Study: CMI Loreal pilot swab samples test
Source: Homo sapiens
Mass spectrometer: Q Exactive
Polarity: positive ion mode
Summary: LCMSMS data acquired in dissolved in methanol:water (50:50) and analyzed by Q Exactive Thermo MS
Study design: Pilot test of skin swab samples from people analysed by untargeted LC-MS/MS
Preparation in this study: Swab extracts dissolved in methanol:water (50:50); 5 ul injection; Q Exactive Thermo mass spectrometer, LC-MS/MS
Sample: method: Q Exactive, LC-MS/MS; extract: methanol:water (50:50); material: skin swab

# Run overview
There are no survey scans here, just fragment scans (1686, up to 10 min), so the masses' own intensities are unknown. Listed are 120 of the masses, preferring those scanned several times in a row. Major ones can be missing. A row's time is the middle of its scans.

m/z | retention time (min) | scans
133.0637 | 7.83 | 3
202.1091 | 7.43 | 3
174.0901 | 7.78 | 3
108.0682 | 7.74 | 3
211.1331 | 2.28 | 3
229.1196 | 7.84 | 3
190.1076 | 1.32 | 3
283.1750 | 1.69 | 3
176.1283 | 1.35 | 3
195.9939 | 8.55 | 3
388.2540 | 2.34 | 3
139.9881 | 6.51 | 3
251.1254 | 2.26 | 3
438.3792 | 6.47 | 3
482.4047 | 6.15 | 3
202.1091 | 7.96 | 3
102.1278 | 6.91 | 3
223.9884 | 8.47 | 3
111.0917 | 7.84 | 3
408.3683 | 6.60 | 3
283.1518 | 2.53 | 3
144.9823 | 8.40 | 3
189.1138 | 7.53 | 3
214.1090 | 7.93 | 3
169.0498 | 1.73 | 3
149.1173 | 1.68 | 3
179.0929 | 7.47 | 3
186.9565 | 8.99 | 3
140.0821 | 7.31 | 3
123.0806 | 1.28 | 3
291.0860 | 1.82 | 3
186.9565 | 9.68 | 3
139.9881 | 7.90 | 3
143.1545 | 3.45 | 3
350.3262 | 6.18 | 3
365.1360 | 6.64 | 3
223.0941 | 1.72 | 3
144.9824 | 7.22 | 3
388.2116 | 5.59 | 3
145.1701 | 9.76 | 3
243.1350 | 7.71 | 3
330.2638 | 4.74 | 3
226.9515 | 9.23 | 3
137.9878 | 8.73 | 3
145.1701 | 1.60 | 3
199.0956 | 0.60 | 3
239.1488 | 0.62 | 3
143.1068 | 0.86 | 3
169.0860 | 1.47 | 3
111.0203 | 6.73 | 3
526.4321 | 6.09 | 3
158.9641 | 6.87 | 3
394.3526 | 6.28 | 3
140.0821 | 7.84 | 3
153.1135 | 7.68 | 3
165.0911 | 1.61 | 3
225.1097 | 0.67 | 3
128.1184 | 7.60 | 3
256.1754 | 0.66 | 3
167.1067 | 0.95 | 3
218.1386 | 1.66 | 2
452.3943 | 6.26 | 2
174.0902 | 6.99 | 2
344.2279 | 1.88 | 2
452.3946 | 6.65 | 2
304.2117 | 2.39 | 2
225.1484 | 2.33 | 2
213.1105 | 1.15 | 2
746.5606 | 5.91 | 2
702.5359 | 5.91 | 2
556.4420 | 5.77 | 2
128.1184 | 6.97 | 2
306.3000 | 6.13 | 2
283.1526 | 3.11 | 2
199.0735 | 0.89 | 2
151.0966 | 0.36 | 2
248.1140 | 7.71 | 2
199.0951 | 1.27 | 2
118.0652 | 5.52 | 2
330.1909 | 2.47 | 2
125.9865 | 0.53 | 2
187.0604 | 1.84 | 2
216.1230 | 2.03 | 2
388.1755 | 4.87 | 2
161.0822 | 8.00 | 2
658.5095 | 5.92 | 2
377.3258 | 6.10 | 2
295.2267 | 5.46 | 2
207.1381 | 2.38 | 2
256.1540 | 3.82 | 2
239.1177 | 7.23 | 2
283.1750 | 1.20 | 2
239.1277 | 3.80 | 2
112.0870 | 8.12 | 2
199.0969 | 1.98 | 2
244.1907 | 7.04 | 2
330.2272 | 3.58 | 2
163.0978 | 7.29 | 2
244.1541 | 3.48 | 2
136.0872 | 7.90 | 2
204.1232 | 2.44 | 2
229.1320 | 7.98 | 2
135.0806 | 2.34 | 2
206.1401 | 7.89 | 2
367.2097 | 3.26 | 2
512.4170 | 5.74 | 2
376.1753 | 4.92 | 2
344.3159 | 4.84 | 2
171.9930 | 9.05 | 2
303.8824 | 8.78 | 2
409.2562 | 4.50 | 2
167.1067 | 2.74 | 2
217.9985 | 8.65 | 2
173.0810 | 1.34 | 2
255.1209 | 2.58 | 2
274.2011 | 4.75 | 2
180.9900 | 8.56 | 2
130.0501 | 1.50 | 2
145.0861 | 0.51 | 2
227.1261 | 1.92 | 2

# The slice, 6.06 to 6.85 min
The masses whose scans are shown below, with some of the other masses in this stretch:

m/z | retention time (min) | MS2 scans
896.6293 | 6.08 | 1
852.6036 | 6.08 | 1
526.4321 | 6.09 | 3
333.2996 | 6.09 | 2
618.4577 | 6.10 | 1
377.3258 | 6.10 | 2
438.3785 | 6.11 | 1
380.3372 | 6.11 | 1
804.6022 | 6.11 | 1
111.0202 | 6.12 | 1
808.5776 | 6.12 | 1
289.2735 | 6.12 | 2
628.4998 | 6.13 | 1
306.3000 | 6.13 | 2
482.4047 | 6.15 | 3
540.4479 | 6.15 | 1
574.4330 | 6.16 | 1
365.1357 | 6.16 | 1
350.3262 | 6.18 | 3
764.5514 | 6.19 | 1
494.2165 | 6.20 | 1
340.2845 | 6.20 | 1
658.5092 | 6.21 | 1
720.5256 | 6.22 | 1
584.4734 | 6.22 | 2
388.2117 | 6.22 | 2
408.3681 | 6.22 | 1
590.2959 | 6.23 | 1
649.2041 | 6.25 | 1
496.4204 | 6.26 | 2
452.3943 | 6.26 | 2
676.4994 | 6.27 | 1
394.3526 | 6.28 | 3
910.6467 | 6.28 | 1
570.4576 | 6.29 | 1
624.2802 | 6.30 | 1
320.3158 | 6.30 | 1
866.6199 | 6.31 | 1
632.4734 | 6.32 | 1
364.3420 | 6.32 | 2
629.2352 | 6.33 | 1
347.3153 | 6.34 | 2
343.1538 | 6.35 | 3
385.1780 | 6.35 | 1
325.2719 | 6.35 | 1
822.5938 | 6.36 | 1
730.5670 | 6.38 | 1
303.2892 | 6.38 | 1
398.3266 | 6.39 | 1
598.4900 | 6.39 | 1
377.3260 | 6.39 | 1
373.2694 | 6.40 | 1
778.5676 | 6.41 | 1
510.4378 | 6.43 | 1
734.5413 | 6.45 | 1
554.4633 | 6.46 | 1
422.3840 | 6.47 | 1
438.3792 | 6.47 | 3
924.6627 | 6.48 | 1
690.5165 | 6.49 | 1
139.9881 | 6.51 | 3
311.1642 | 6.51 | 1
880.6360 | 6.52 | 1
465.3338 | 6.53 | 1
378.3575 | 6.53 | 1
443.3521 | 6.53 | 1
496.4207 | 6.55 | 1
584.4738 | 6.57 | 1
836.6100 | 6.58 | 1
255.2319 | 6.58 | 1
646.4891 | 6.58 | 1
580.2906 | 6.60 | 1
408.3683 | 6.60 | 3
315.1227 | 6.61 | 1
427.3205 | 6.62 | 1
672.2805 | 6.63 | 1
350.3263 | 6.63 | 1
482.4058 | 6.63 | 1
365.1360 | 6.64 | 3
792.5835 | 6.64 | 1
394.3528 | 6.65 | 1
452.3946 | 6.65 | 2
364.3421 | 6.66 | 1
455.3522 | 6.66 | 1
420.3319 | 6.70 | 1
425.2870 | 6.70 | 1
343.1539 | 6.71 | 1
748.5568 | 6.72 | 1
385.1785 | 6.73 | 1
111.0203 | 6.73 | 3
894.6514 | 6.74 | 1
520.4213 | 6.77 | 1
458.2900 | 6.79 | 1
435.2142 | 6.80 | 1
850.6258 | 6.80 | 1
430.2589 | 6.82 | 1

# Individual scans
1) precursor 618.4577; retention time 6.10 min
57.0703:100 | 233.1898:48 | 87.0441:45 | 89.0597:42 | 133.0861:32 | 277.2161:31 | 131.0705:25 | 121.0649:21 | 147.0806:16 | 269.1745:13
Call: Likely formula C33H60O9 ([M+NH4]+, ion C33H64NO9+).
Peak assignments: 57.0703 C4H9+; 87.0441 C4H7O2+; 121.0649 C8H9O+; 131.0705 C6H11O3+; 147.0806 C10H11O+; 233.1898 C16H25O+; 269.1745 C15H25O4+; 277.2161 C18H29O2+

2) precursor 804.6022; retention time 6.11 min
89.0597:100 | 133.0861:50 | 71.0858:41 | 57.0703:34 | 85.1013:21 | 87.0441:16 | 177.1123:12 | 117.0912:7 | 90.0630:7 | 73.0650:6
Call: Tentatively CCCCCCCCCCCCCCOCCOCCOCCOCCOCCOCCOCCOCCOCCOCCOCCOCCOCCO or a related isomer (C40H82O14, [M+NH4]+).
Peak assignments: 57.0703 C4H9+; 71.0858 C5H11+; 73.0650 C4H9O+; 85.1013 C6H13+; 87.0441 C4H7O2+; 89.0597 C4H9O2+; 117.0912 C6H13O2+; 133.0861 C6H13O3+; 177.1123 C8H17O4+

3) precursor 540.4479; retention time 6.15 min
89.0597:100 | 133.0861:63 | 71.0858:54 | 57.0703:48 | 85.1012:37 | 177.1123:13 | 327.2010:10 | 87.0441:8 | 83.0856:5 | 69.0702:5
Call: Likely formula C28H58O8 ([M+NH4]+, ion C28H62NO8+). Likely class: Organooxygen compounds.
Peak assignments: 57.0703 C4H9+; 69.0702 C5H9+; 71.0858 C5H11+; 83.0856 C6H11+; 85.1012 C6H13+; 87.0441 C4H7O2+; 327.2010 C14H31O8+
Possible structures for C28H58O8 [M+NH4]+ (probability): CCCCCCCCCCCCCCOCCOCCOCCOCCOCCOCCOCCO, p=48%; other, p=52%

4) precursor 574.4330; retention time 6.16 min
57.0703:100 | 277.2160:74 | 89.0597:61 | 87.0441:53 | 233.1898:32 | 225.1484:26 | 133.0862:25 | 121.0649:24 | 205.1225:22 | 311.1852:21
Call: Likely formula C31H56O8 ([M+NH4]+, ion C31H60NO8+).
Peak assignments: 57.0703 C4H9+; 87.0441 C4H7O2+; 121.0649 C8H9O+; 205.1225 C13H17O2+; 225.1484 C13H21O3+; 233.1898 C16H25O+; 277.2160 C18H29O2+; 311.1852 C17H27O5+

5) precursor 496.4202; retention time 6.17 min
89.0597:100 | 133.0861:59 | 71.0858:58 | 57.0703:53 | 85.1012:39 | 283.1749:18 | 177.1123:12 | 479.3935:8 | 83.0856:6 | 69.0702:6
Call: Likely formula C26H54O7 ([M+NH4]+, ion C26H58NO7+). Likely class: Organooxygen compounds.
Peak assignments: 57.0703 C4H9+; 69.0702 C5H9+; 71.0858 C5H11+; 83.0856 C6H11+; 85.1012 C6H13+; 283.1749 C12H27O7+; 479.3935 C26H55O7+ loss of NH3
Possible structures for C26H54O7 [M+NH4]+ (probability): 3,6,9,12,15,18-Hexaoxadotriacontan-1-ol, CCCCCCCCCCCCCCOCCOCCOCCOCCOCCOCCO, p=48%; other, p=52%

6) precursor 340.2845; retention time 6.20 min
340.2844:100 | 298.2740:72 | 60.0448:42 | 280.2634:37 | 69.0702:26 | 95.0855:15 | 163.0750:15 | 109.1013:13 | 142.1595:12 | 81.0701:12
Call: Likely formula C20H37NO3 ([M+H]+, ion C20H38NO3+).
Peak assignments: 60.0448 C2H6NO+; 69.0702 C5H9+; 81.0701 C6H9+; 95.0855 C7H11+; 109.1013 C8H13+; 142.1595 C9H20N+; 163.0750 C10H11O2+; 280.2634 C18H34NO+ loss of C2H4O2; 298.2740 C18H36NO2+ loss of C2H2O; 340.2844 C20H38NO3+ precursor

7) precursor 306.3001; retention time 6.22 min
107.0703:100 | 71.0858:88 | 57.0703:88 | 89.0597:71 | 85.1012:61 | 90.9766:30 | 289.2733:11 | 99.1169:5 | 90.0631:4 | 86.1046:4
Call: Likely formula C17H36O3 ([M+NH4]+, ion C17H40NO3+).
Peak assignments: 57.0703 C4H9+; 71.0858 C5H11+; 85.1012 C6H13+; 99.1169 C7H15+; 107.0703 C4H11O3+; 289.2733 C17H37O3+ loss of NH3
Possible structures for C17H36O3 [M+NH4]+ (probability): 2-(2-tridecoxyethoxy)ethanol, CCCCCCCCCCCCCOCCOCCO, p=16%; other, p=84%

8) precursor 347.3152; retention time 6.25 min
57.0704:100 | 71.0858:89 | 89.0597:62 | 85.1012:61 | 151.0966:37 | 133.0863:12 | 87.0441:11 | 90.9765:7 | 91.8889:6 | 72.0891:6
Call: Tentatively 2-[2-(2-tetradecoxyethoxy)ethoxy]ethanol, CCCCCCCCCCCCCCOCCOCCOCCO or a related isomer (C20H42O4, [M+H]+).
Peak assignments: 57.0704 C4H9+; 71.0858 C5H11+; 85.1012 C6H13+; 87.0441 C4H7O2+; 151.0966 C6H15O4+

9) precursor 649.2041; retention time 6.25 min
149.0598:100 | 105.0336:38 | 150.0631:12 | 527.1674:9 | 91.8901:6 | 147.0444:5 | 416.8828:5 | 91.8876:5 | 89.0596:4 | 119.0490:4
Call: Formula candidates: C36H34NaO10+ 0.41.

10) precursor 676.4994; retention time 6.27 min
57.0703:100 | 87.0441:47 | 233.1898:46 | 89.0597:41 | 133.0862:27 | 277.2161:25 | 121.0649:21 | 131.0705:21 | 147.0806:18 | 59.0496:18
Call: Likely formula C36H66O10 ([M+NH4]+, ion C36H70NO10+).
Peak assignments: 57.0703 C4H9+; 59.0496 C3H7O+; 87.0441 C4H7O2+; 121.0649 C8H9O+; 131.0705 C6H11O3+; 147.0806 C10H11O+; 233.1898 C16H25O+; 277.2161 C18H29O2+
Possible structures for C36H66O10 [M+NH4]+ (probability): CCCCCCCCCCCCc1ccc(OCCOCCOCCOCCOCCOCCOCCOCCOCCO)cc1, p=7%; CCCCOCCOCCOCCOCCOCCOCCOCCOCCOCCOc1ccc(C(C)(C)CC(C)(C)C)cc1 (in silico), p=5%; CCCCCCCCc1ccc(OCCOCCOCCOCCOCCOCCOCCOCCOCCOCCCC)cc1, p=4%; other, p=84%

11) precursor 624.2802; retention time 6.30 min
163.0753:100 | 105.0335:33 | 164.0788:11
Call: Likely formula C34H38O10 ([M+NH4]+, ion C34H42NO10+).
Peak assignments: 105.0335 C7H5O+; 163.0753 C10H11O2+

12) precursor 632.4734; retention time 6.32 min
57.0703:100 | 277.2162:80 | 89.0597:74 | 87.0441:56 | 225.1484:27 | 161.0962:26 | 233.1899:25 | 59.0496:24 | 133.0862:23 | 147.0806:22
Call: Likely formula C34H62O9 ([M+NH4]+, ion C34H66NO9+).
Peak assignments: 57.0703 C4H9+; 59.0496 C3H7O+; 87.0441 C4H7O2+; 147.0806 C10H11O+; 161.0962 C11H13O+; 225.1484 C13H21O3+; 233.1899 C16H25O+; 277.2162 C18H29O2+

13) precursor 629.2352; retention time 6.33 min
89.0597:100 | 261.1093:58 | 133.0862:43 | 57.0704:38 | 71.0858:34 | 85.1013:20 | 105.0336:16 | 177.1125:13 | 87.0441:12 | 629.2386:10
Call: Appears at about the same time as scan 11, and the two masses fit one molecule, C34H38O10, as [M+NH4]+ there and [M+Na]+ here. That would make the ion C34H38NaO10+.
Peak assignments: 57.0704 C4H9+; 71.0858 C5H11+; 85.1013 C6H13+; 87.0441 C4H7O2+; 105.0336 C7H5O+; 261.1093 C13H18NaO4+; 629.2386 C34H38NaO10+ precursor

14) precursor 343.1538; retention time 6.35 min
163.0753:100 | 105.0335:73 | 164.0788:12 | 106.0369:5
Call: The ion is C20H23O5+. Likely class: Benzene and substituted derivatives.
Peak assignments: 105.0335 C7H5O+; 163.0753 C10H11O2+

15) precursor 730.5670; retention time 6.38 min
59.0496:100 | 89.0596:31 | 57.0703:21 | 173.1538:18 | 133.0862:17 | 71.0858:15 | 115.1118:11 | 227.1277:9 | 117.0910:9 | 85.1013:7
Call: Likely formula C37H76O12 ([M+NH4]+, ion C37H80NO12+).
Peak assignments: 57.0703 C4H9+; 59.0496 C3H7O+; 71.0858 C5H11+; 85.1013 C6H13+; 89.0596 C4H9O2+; 115.1118 C7H15O+; 117.0910 C6H13O2+; 133.0862 C6H13O3+; 173.1538 C10H21O2+; 227.1277 C12H19O4+
Possible structures for C37H76O12 [M+NH4]+ (probability): CCCCOCC(C)OCC(C)OCC(C)OCC(C)OCC(C)OCC(C)OCC(C)OCC(C)OCC(C)OCC(C)OCC(C)O, p=20%; CCCCOC(C)COC(C)COC(C)COC(C)COC(C)COC(C)COC(C)COC(C)COC(C)COC(C)COC(C)CO, p=11%; other, p=69%

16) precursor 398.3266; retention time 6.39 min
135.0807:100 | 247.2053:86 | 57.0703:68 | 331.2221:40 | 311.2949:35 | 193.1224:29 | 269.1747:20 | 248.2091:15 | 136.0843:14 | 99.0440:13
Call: Best ion formula, uncertain: C23H44NO4+.
Peak assignments: 57.0703 C4H9+; 99.0440 C5H7O2+; 135.0807 C9H11O+; 193.1224 C12H17O2+; 269.1747 C15H25O4+; 311.2949 C20H39O2+ loss of C3H5NO2

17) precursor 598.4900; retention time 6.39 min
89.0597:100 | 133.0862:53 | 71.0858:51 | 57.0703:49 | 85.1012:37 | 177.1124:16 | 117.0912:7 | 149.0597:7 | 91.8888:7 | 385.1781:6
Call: Likely formula C31H64O9 ([M+NH4]+, ion C31H68NO9+). Likely class: Organooxygen compounds.
Peak assignments: 57.0703 C4H9+; 71.0858 C5H11+; 85.1012 C6H13+; 117.0912 C6H13O2+; 149.0597 C9H9O2+
Possible structures for C31H64O9 [M+NH4]+ (probability): CCCCCCCCCCCCCCCOCCOCCOCCOCCOCCOCCOCCOCCO, p=53%; other, p=47%

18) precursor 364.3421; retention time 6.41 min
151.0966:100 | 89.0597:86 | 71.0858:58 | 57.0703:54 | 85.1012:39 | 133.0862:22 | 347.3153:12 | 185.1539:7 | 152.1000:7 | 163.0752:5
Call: Elutes with scan 8, and together they fit one molecule, C20H42O4, as [M+H]+ there and [M+NH4]+ here. The ion is then C20H46NO4+.
Peak assignments: 57.0703 C4H9+; 71.0858 C5H11+; 85.1012 C6H13+; 151.0966 C6H15O4+; 185.1539 C11H21O2+; 347.3153 C20H43O4+ loss of NH3
Possible structures for C20H42O4 [M+NH4]+ (probability): 2-[2-(2-tetradecoxyethoxy)ethoxy]ethanol, CCCCCCCCCCCCCCOCCOCCOCCO, p=44%; other, p=56%

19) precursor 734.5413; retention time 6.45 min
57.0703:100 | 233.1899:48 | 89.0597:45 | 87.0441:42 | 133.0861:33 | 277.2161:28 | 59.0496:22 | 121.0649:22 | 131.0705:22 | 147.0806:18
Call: Likely formula C39H72O11 ([M+NH4]+, ion C39H76NO11+).
Peak assignments: 57.0703 C4H9+; 59.0496 C3H7O+; 87.0441 C4H7O2+; 121.0649 C8H9O+; 131.0705 C6H11O3+; 147.0806 C10H11O+; 233.1899 C16H25O+; 277.2161 C18H29O2+

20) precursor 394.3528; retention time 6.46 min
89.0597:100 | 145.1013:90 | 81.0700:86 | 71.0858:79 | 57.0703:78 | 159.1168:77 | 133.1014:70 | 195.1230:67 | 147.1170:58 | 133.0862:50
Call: Likely formula C21H44O5 ([M+NH4]+, ion C21H48NO5+). Likely class: Organooxygen compounds. A better scan would help confirm this.
Peak assignments: 57.0703 C4H9+; 71.0858 C5H11+; 81.0700 C6H9+; 133.1014 C10H13+; 145.1013 C11H13+; 147.1170 C11H15+; 159.1168 C12H15+; 195.1230 C8H19O5+
Possible structures for C21H44O5 [M+NH4]+ (probability): 2-[2-[2-(2-tridecoxyethoxy)ethoxy]ethoxy]ethanol, CCCCCCCCCCCCCOCCOCCOCCOCCO, p=12%; 2-[2-[2-(2-tridecan-7-yloxyethoxy)ethoxy]ethoxy]ethanol, CCCCCCC(CCCCCC)OCCOCCOCCOCCO, p=6%; CCCCCCCCCCCC(C)OCCOCCOCCOCCO (in silico), p=4%; other, p=78%

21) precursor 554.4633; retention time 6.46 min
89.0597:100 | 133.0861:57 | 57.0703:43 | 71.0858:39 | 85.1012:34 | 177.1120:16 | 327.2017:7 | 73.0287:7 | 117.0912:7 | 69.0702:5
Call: Likely formula C29H60O8 ([M+NH4]+, ion C29H64NO8+).
Peak assignments: 57.0703 C4H9+; 69.0702 C5H9+; 71.0858 C5H11+; 73.0287 C3H5O2+; 85.1012 C6H13+; 117.0912 C6H13O2+; 327.2017 C14H31O8+
Possible structures for C29H60O8 [M+NH4]+ (probability): CCCCCCCCCCCCCCCOCCOCCOCCOCCOCCOCCOCCO, p=56%; other, p=44%

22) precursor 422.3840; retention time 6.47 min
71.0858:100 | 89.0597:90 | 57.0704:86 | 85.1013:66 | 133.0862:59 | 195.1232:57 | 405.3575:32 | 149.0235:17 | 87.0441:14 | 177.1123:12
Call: Likely formula C23H48O5 ([M+NH4]+, ion C23H52NO5+).
Peak assignments: 57.0704 C4H9+; 71.0858 C5H11+; 85.1013 C6H13+; 87.0441 C4H7O2+; 195.1232 C8H19O5+; 405.3575 C23H49O5+ loss of NH3

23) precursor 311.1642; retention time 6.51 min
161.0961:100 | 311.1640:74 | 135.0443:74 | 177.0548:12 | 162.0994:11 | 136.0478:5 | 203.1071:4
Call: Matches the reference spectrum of Avobenzone. Formula C20H22O3, ion [M+H]+, structure COc1ccc(C(=O)CC(=O)c2ccc(C(C)(C)C)cc2)cc1.
Peak assignments: 135.0443 C8H7O2+ methylenedioxybenzyl or methoxybenzoyl; 161.0961 C11H13O+; 177.0548 C10H9O3+; 203.1071 C13H15O2+; 311.1640 C20H23O3+ precursor

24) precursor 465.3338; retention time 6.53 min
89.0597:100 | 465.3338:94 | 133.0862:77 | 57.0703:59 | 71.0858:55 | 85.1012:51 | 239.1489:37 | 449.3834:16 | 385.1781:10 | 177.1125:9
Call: The ion is C29H46NaO3+. Another ion of the same compound would help confirm this.
Peak assignments: 57.0703 C4H9+; 71.0858 C5H11+; 85.1012 C6H13+; 465.3338 C29H46NaO3+ precursor

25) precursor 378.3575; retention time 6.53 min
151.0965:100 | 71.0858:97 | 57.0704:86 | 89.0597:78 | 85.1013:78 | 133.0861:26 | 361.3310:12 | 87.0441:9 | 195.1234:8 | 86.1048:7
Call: Likely formula C21H44O4 ([M+NH4]+, ion C21H48NO4+). Likely class: Organooxygen compounds.
Peak assignments: 57.0704 C4H9+; 71.0858 C5H11+; 85.1013 C6H13+; 87.0441 C4H7O2+; 151.0965 C6H15O4+; 361.3310 C21H45O4+ loss of NH3

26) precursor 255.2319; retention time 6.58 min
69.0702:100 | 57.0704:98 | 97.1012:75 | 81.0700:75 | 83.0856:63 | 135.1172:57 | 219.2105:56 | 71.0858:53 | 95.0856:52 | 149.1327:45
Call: The ion is C16H31O2+.
Peak assignments: 57.0704 C4H9+; 69.0702 C5H9+; 71.0858 C5H11+; 81.0700 C6H9+; 83.0856 C6H11+; 95.0856 C7H11+; 97.1012 C7H13+; 135.1172 C10H15+; 219.2105 C16H27+ loss of 2 H2O

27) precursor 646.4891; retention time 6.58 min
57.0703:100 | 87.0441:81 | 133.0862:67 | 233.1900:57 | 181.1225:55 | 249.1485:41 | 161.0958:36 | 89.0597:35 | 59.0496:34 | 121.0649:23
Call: Likely formula C35H64O9 ([M+NH4]+, ion C35H68NO9+).
Peak assignments: 57.0703 C4H9+; 59.0496 C3H7O+; 87.0441 C4H7O2+; 121.0649 C8H9O+; 161.0958 C11H13O+; 181.1225 C11H17O2+; 233.1900 C16H25O+; 249.1485 C15H21O3+

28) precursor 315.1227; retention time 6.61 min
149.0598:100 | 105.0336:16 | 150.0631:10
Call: Tentatively Diethylene glycol dibenzoate, O=C(OCCOCCOC(=O)c1ccccc1)c1ccccc1 (C18H18O5, [M+H]+).
Peak assignments: 105.0336 C7H5O+; 149.0598 C9H9O2+
Possible structures for C18H18O5 [M+H]+ (probability): Diethylene glycol dibenzoate, O=C(OCCOCCOC(=O)c1ccccc1)c1ccccc1, p=56%; other, p=44%

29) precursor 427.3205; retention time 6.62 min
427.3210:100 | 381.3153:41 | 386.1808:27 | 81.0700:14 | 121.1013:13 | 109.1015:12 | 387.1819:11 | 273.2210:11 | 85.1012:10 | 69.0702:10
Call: Likely formula C28H42O3 ([M+H]+, ion C28H43O3+).
Peak assignments: 69.0702 C5H9+; 81.0700 C6H9+; 85.1012 C6H13+; 109.1015 C8H13+; 121.1013 C9H13+; 273.2210 C19H29O+; 381.3153 C27H41O+ loss of CH2O2; 427.3210 C28H43O3+ precursor

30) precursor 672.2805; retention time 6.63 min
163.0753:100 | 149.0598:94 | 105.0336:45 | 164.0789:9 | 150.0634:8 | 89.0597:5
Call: Best ion formula, uncertain: C38H42NO10+. Likely class: Benzene and substituted derivatives.
Peak assignments: 105.0336 C7H5O+; 149.0598 C9H9O2+; 163.0753 C10H11O2+

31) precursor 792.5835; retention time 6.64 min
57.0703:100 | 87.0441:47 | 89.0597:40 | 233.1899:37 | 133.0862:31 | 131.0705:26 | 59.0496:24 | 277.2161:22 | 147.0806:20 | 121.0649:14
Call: Likely formula C42H78O12 ([M+NH4]+, ion C42H82NO12+). A better scan would help confirm this.
Peak assignments: 57.0703 C4H9+; 59.0496 C3H7O+; 87.0441 C4H7O2+; 121.0649 C8H9O+; 131.0705 C6H11O3+; 147.0806 C10H11O+; 233.1899 C16H25O+; 277.2161 C18H29O2+

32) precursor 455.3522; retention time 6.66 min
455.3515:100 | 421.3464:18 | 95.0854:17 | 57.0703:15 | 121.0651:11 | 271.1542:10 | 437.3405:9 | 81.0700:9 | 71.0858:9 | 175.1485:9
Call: Likely formula C30H46O3 ([M+H]+, ion C30H47O3+).
Peak assignments: 57.0703 C4H9+; 71.0858 C5H11+; 81.0700 C6H9+; 95.0854 C7H11+; 121.0651 C8H9O+; 175.1485 C13H19+; 437.3405 C30H45O2+ loss of H2O; 455.3515 C30H47O3+ precursor

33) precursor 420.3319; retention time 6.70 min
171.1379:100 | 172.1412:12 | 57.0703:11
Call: [M+NH4]+ of C22H42O6, probably Triethylene glycol bis(2-ethylhexanoate), CCCCC(CC)C(=O)OCCOCCOCCOC(=O)C(CC)CCCC.
Peak assignments: 57.0703 C4H9+; 171.1379 C10H19O2+
Possible structures for C22H42O6 [M+NH4]+ (probability): Triethylene glycol bis(2-ethylhexanoate), CCCCC(CC)C(=O)OCCOCCOCCOC(=O)C(CC)CCCC, p=86%; other, p=14%

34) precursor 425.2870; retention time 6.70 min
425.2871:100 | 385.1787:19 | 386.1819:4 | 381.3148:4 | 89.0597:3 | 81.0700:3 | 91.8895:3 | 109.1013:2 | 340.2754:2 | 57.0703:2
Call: Comes out with scan 33, and together they fit one molecule, C22H42O6, as [M+NH4]+ there and [M+Na]+ here. So this ion is probably C22H42NaO6+.

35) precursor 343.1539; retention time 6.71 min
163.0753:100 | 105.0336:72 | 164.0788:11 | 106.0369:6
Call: Tentatively Di(propylene glycol) dibenzoate, CC(COCC(C)OC(=O)c1ccccc1)OC(=O)c1ccccc1 (C20H22O5, [M+H]+). Likely class: Benzene and substituted derivatives.
Peak assignments: 105.0336 C7H5O+; 163.0753 C10H11O2+
Possible structures for C20H22O5 [M+H]+ (probability): Di(propylene glycol) dibenzoate, CC(COCC(C)OC(=O)c1ccccc1)OC(=O)c1ccccc1, p=61%; 2-(2-benzoyloxypropoxy)propyl benzoate, CC(COC(=O)c1ccccc1)OCC(C)OC(=O)c1ccccc1, p=11%; 3-(3-benzoyloxypropoxy)propyl benzoate, O=C(OCCCOCCCOC(=O)c1ccccc1)c1ccccc1, p=10%; 2-(1-benzoyloxypropan-2-yloxy)propyl benzoate, CC(COC(=O)c1ccccc1)OC(C)COC(=O)c1ccccc1, p=9%; other, p=9%

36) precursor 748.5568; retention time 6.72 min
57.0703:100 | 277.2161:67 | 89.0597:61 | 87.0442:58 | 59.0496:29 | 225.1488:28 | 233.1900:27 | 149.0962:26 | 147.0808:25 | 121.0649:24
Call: Likely formula C40H74O11 ([M+NH4]+, ion C40H78NO11+).
Peak assignments: 57.0703 C4H9+; 59.0496 C3H7O+; 87.0442 C4H7O2+; 121.0649 C8H9O+; 147.0808 C10H11O+; 149.0962 C10H13O+; 225.1488 C13H21O3+; 233.1900 C16H25O+; 277.2161 C18H29O2+

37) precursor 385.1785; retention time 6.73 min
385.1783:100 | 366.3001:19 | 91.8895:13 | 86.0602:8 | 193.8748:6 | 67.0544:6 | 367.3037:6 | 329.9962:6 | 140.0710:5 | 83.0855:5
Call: Small ions: 140.0710 C7H10NO2+, 86.0602 C4H8NO+, 83.0855 C6H11+, 67.0544 C5H7+.

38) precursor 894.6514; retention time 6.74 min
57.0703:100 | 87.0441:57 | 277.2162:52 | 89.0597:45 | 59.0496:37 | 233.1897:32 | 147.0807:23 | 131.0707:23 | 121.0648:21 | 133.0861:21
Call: Small ions: 133.0861 C6H13O3+, 131.0707 C6H11O3+, 121.0648 C8H9O+, 89.0597 C4H9O2+, 87.0441 C4H7O2+, 59.0496 C3H7O+, 57.0703 C4H9+.

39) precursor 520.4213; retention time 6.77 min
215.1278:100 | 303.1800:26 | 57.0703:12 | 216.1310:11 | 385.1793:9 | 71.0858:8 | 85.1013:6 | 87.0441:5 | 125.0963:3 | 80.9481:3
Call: Small ions: 85.1013 C6H13+, 71.0858 C5H11+, 57.0703 C4H9+. Formula candidates: C28H58NO7+ 0.49.

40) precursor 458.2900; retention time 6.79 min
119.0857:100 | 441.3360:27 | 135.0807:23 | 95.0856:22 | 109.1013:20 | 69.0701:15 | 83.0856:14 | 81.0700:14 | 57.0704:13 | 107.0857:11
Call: Best ion formula, uncertain: C27H40NO5+.
Peak assignments: 57.0704 C4H9+; 69.0701 C5H9+; 81.0700 C6H9+; 83.0856 C6H11+; 95.0856 C7H11+; 107.0857 C8H11+; 109.1013 C8H13+; 119.0857 C9H11+; 135.0807 C9H11O+

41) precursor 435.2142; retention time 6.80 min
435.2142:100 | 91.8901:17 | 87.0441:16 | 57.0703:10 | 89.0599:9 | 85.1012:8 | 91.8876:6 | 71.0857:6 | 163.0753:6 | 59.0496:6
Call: Small ions: 89.0599 C4H9O2+, 87.0441 C4H7O2+, 85.1012 C6H13+, 71.0857 C5H11+, 59.0496 C3H7O+, 57.0703 C4H9+.

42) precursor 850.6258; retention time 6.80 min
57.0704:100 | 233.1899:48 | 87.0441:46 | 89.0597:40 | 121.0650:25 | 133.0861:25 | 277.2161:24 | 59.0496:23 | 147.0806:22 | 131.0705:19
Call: Small ions: 133.0861 C6H13O3+, 131.0705 C6H11O3+, 121.0650 C8H9O+, 89.0597 C4H9O2+, 87.0441 C4H7O2+, 59.0496 C3H7O+, 57.0704 C4H9+.

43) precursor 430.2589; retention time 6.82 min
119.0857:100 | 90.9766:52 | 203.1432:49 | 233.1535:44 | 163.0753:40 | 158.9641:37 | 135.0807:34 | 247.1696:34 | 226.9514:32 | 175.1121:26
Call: Best ion formula, uncertain: C25H36NO5+.
Peak assignments: 119.0857 C9H11+; 135.0807 C9H11O+; 163.0753 C10H11O2+; 175.1121 C12H15O+; 203.1432 C14H19O+; 233.1535 C15H21O2+; 247.1696 C16H23O2+

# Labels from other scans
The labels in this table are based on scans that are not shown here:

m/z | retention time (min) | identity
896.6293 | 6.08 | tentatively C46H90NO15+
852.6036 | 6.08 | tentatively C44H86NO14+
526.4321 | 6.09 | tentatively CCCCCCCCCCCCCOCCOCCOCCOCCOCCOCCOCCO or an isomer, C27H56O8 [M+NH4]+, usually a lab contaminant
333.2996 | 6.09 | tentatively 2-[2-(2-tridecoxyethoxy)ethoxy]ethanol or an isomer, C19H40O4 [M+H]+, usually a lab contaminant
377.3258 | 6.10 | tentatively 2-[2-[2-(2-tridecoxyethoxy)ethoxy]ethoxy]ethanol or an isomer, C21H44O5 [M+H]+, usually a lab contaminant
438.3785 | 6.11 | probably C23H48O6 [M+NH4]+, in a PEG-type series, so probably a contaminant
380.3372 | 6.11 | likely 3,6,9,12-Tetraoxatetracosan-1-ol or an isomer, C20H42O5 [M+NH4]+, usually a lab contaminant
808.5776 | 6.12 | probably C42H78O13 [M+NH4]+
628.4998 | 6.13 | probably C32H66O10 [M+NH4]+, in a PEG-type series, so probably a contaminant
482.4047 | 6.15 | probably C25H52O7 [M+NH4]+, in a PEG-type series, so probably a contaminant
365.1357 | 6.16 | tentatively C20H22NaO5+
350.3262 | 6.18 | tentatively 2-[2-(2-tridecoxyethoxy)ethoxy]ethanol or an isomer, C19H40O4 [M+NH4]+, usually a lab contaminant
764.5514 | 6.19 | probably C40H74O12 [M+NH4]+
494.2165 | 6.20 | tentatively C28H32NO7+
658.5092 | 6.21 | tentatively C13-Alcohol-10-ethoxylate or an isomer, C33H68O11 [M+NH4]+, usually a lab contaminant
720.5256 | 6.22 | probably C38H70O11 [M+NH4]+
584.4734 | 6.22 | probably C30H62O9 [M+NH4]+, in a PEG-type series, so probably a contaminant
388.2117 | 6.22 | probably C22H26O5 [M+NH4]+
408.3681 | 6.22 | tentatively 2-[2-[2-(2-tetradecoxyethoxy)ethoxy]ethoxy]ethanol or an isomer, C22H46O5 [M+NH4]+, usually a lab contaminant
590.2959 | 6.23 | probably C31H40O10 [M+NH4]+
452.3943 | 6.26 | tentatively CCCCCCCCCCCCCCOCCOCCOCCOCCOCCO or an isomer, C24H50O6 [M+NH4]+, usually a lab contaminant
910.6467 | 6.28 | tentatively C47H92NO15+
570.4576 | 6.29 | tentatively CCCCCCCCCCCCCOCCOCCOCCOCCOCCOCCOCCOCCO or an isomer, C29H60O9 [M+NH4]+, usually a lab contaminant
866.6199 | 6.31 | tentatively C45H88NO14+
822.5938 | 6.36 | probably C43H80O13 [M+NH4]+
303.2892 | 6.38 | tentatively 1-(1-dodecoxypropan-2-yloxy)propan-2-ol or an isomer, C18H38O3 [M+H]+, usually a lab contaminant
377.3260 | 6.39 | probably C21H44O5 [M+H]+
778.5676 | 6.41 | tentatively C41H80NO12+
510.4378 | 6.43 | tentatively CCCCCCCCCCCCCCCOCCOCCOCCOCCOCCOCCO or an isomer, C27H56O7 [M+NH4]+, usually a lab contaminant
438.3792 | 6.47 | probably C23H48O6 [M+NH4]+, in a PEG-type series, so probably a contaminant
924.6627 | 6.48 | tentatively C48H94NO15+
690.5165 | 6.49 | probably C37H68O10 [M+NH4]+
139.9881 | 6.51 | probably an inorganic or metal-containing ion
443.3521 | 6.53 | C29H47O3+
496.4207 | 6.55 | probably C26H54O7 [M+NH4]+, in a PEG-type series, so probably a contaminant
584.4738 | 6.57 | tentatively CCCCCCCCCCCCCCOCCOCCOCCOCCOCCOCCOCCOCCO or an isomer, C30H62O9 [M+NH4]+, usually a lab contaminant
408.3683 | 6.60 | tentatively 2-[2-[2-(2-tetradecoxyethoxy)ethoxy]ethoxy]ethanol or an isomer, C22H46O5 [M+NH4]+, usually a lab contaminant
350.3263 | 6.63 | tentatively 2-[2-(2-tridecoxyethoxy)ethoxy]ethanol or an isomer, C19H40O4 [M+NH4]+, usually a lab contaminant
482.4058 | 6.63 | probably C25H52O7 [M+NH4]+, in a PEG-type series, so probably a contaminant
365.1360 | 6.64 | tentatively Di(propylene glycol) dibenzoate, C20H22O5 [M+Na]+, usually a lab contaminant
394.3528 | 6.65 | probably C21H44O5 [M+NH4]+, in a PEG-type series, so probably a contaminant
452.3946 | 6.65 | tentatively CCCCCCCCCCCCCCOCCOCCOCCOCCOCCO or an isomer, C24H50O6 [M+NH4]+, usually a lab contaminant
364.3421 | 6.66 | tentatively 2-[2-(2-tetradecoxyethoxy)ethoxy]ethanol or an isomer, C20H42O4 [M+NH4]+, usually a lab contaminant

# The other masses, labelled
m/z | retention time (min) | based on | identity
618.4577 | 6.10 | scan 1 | probably C33H60O9 [M+NH4]+, in a PEG-type series, so probably a contaminant
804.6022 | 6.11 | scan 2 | tentatively CCCCCCCCCCCCCCOCCOCCOCCOCCOCCOCCOCCOCCOCCOCCOCCOCCOCCO or an isomer, C40H82O14 [M+NH4]+, usually a lab contaminant
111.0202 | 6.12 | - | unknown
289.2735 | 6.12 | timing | probably [M+H]+ of the molecule that gives 306.3000 (C17H36O3), in a PEG-type series, so probably a contaminant
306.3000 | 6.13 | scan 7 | probably C17H36O3 [M+NH4]+, in a PEG-type series, so probably a contaminant
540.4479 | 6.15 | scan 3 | probably C28H58O8 [M+NH4]+, in a PEG-type series, so probably a contaminant
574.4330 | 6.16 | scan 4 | probably C31H56O8 [M+NH4]+, in a PEG-type series, so probably a contaminant
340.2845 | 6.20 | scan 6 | probably C20H37NO3 [M+H]+
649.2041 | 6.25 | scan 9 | unknown
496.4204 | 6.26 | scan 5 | probably C26H54O7 [M+NH4]+, in a PEG-type series, so probably a contaminant
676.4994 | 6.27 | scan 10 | probably C36H66O10 [M+NH4]+
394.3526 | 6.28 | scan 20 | probably C21H44O5 [M+NH4]+, in a PEG-type series, so probably a contaminant
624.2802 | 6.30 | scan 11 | probably C34H38O10 [M+NH4]+
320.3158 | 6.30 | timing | probably [M+NH4]+ of the molecule that gives 303.2892 (tentatively 1-(1-dodecoxypropan-2-yloxy)propan-2-ol or an isomer), usually a lab contaminant
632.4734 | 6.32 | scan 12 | probably C34H62O9 [M+NH4]+
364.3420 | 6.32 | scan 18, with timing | probably [M+NH4]+ of the molecule that gives 347.3153 (tentatively 2-[2-(2-tetradecoxyethoxy)ethoxy]ethanol or an isomer), usually a lab contaminant
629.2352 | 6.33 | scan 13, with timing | probably [M+Na]+ of the molecule that gives 624.2802 (C34H38O10)
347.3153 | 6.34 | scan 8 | tentatively 2-[2-(2-tetradecoxyethoxy)ethoxy]ethanol or an isomer, C20H42O4 [M+H]+, usually a lab contaminant
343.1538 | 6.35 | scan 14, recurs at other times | C20H23O5+ (perhaps background, or a peak's tail)
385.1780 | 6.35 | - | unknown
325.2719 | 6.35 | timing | probably [M+Na]+ of the molecule that gives 303.2892 (tentatively 1-(1-dodecoxypropan-2-yloxy)propan-2-ol or an isomer), usually a lab contaminant
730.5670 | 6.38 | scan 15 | probably C37H76O12 [M+NH4]+
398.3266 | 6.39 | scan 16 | tentatively C23H44NO4+
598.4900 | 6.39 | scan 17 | probably C31H64O9 [M+NH4]+, in a PEG-type series, so probably a contaminant
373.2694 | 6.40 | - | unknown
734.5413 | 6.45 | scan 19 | probably C39H72O11 [M+NH4]+
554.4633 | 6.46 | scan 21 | probably C29H60O8 [M+NH4]+, in a PEG-type series, so probably a contaminant
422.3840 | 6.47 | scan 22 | probably C23H48O5 [M+NH4]+, in a PEG-type series, so probably a contaminant
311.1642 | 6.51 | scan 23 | putatively Avobenzone, C20H22O3 [M+H]+
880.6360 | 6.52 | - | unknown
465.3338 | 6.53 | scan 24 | probably C29H46NaO3+
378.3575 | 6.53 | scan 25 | probably C21H44O4 [M+NH4]+, in a PEG-type series, so probably a contaminant
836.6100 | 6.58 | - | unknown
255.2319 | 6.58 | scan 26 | C16H31O2+
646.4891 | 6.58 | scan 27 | probably C35H64O9 [M+NH4]+
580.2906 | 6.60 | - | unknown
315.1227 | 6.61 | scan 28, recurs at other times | tentatively Diethylene glycol dibenzoate, C18H18O5 [M+H]+, usually a lab contaminant (perhaps background, or a peak's tail)
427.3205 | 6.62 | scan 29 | probably C28H42O3 [M+H]+
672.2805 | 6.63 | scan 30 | tentatively C38H42NO10+
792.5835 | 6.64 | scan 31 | probably C42H78O12 [M+NH4]+
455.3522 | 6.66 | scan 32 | probably C30H46O3 [M+H]+
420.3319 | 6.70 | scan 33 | likely Triethylene glycol bis(2-ethylhexanoate), C22H42O6 [M+NH4]+, usually a lab contaminant
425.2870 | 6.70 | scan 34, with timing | probably [M+Na]+ of the molecule that gives 420.3319 (likely Triethylene glycol bis(2-ethylhexanoate)), usually a lab contaminant
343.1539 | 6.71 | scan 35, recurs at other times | tentatively Di(propylene glycol) dibenzoate, C20H22O5 [M+H]+, usually a lab contaminant (perhaps background, or a peak's tail)
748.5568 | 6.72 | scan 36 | probably C40H74O11 [M+NH4]+
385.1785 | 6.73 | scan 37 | unknown
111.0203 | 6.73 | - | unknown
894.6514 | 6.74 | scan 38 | unknown
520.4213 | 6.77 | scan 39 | unknown
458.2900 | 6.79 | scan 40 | tentatively C27H40NO5+
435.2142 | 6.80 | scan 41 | unknown
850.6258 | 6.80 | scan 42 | unknown
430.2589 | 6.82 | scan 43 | tentatively C25H36NO5+

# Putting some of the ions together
- At 6.13 min, 2 masses probably come from one molecule, C17H36O3, in a PEG-type series, so probably a contaminant: 306.3000 [M+NH4]+ and 289.2735 [M+H]+.
- At 6.30 min, 2 masses probably come from one molecule, C34H38O10: 624.2802 [M+NH4]+ and 629.2352 [M+Na]+.
- At 6.34 min, 2 masses probably come from one molecule, tentatively 2-[2-(2-tetradecoxyethoxy)ethoxy]ethanol or an isomer (C20H42O4), usually a lab contaminant: 347.3153 [M+H]+ and 364.3420 [M+NH4]+.
- At 6.38 min, 3 masses probably come from one molecule, tentatively 1-(1-dodecoxypropan-2-yloxy)propan-2-ol or an isomer (C18H38O3), usually a lab contaminant: 303.2892 [M+H]+, 325.2719 [M+Na]+ and 320.3158 [M+NH4]+.
- At 6.70 min, 2 masses probably come from one molecule, likely Triethylene glycol bis(2-ethylhexanoate) (C22H42O6), usually a lab contaminant: 420.3319 [M+NH4]+ and 425.2870 [M+Na]+.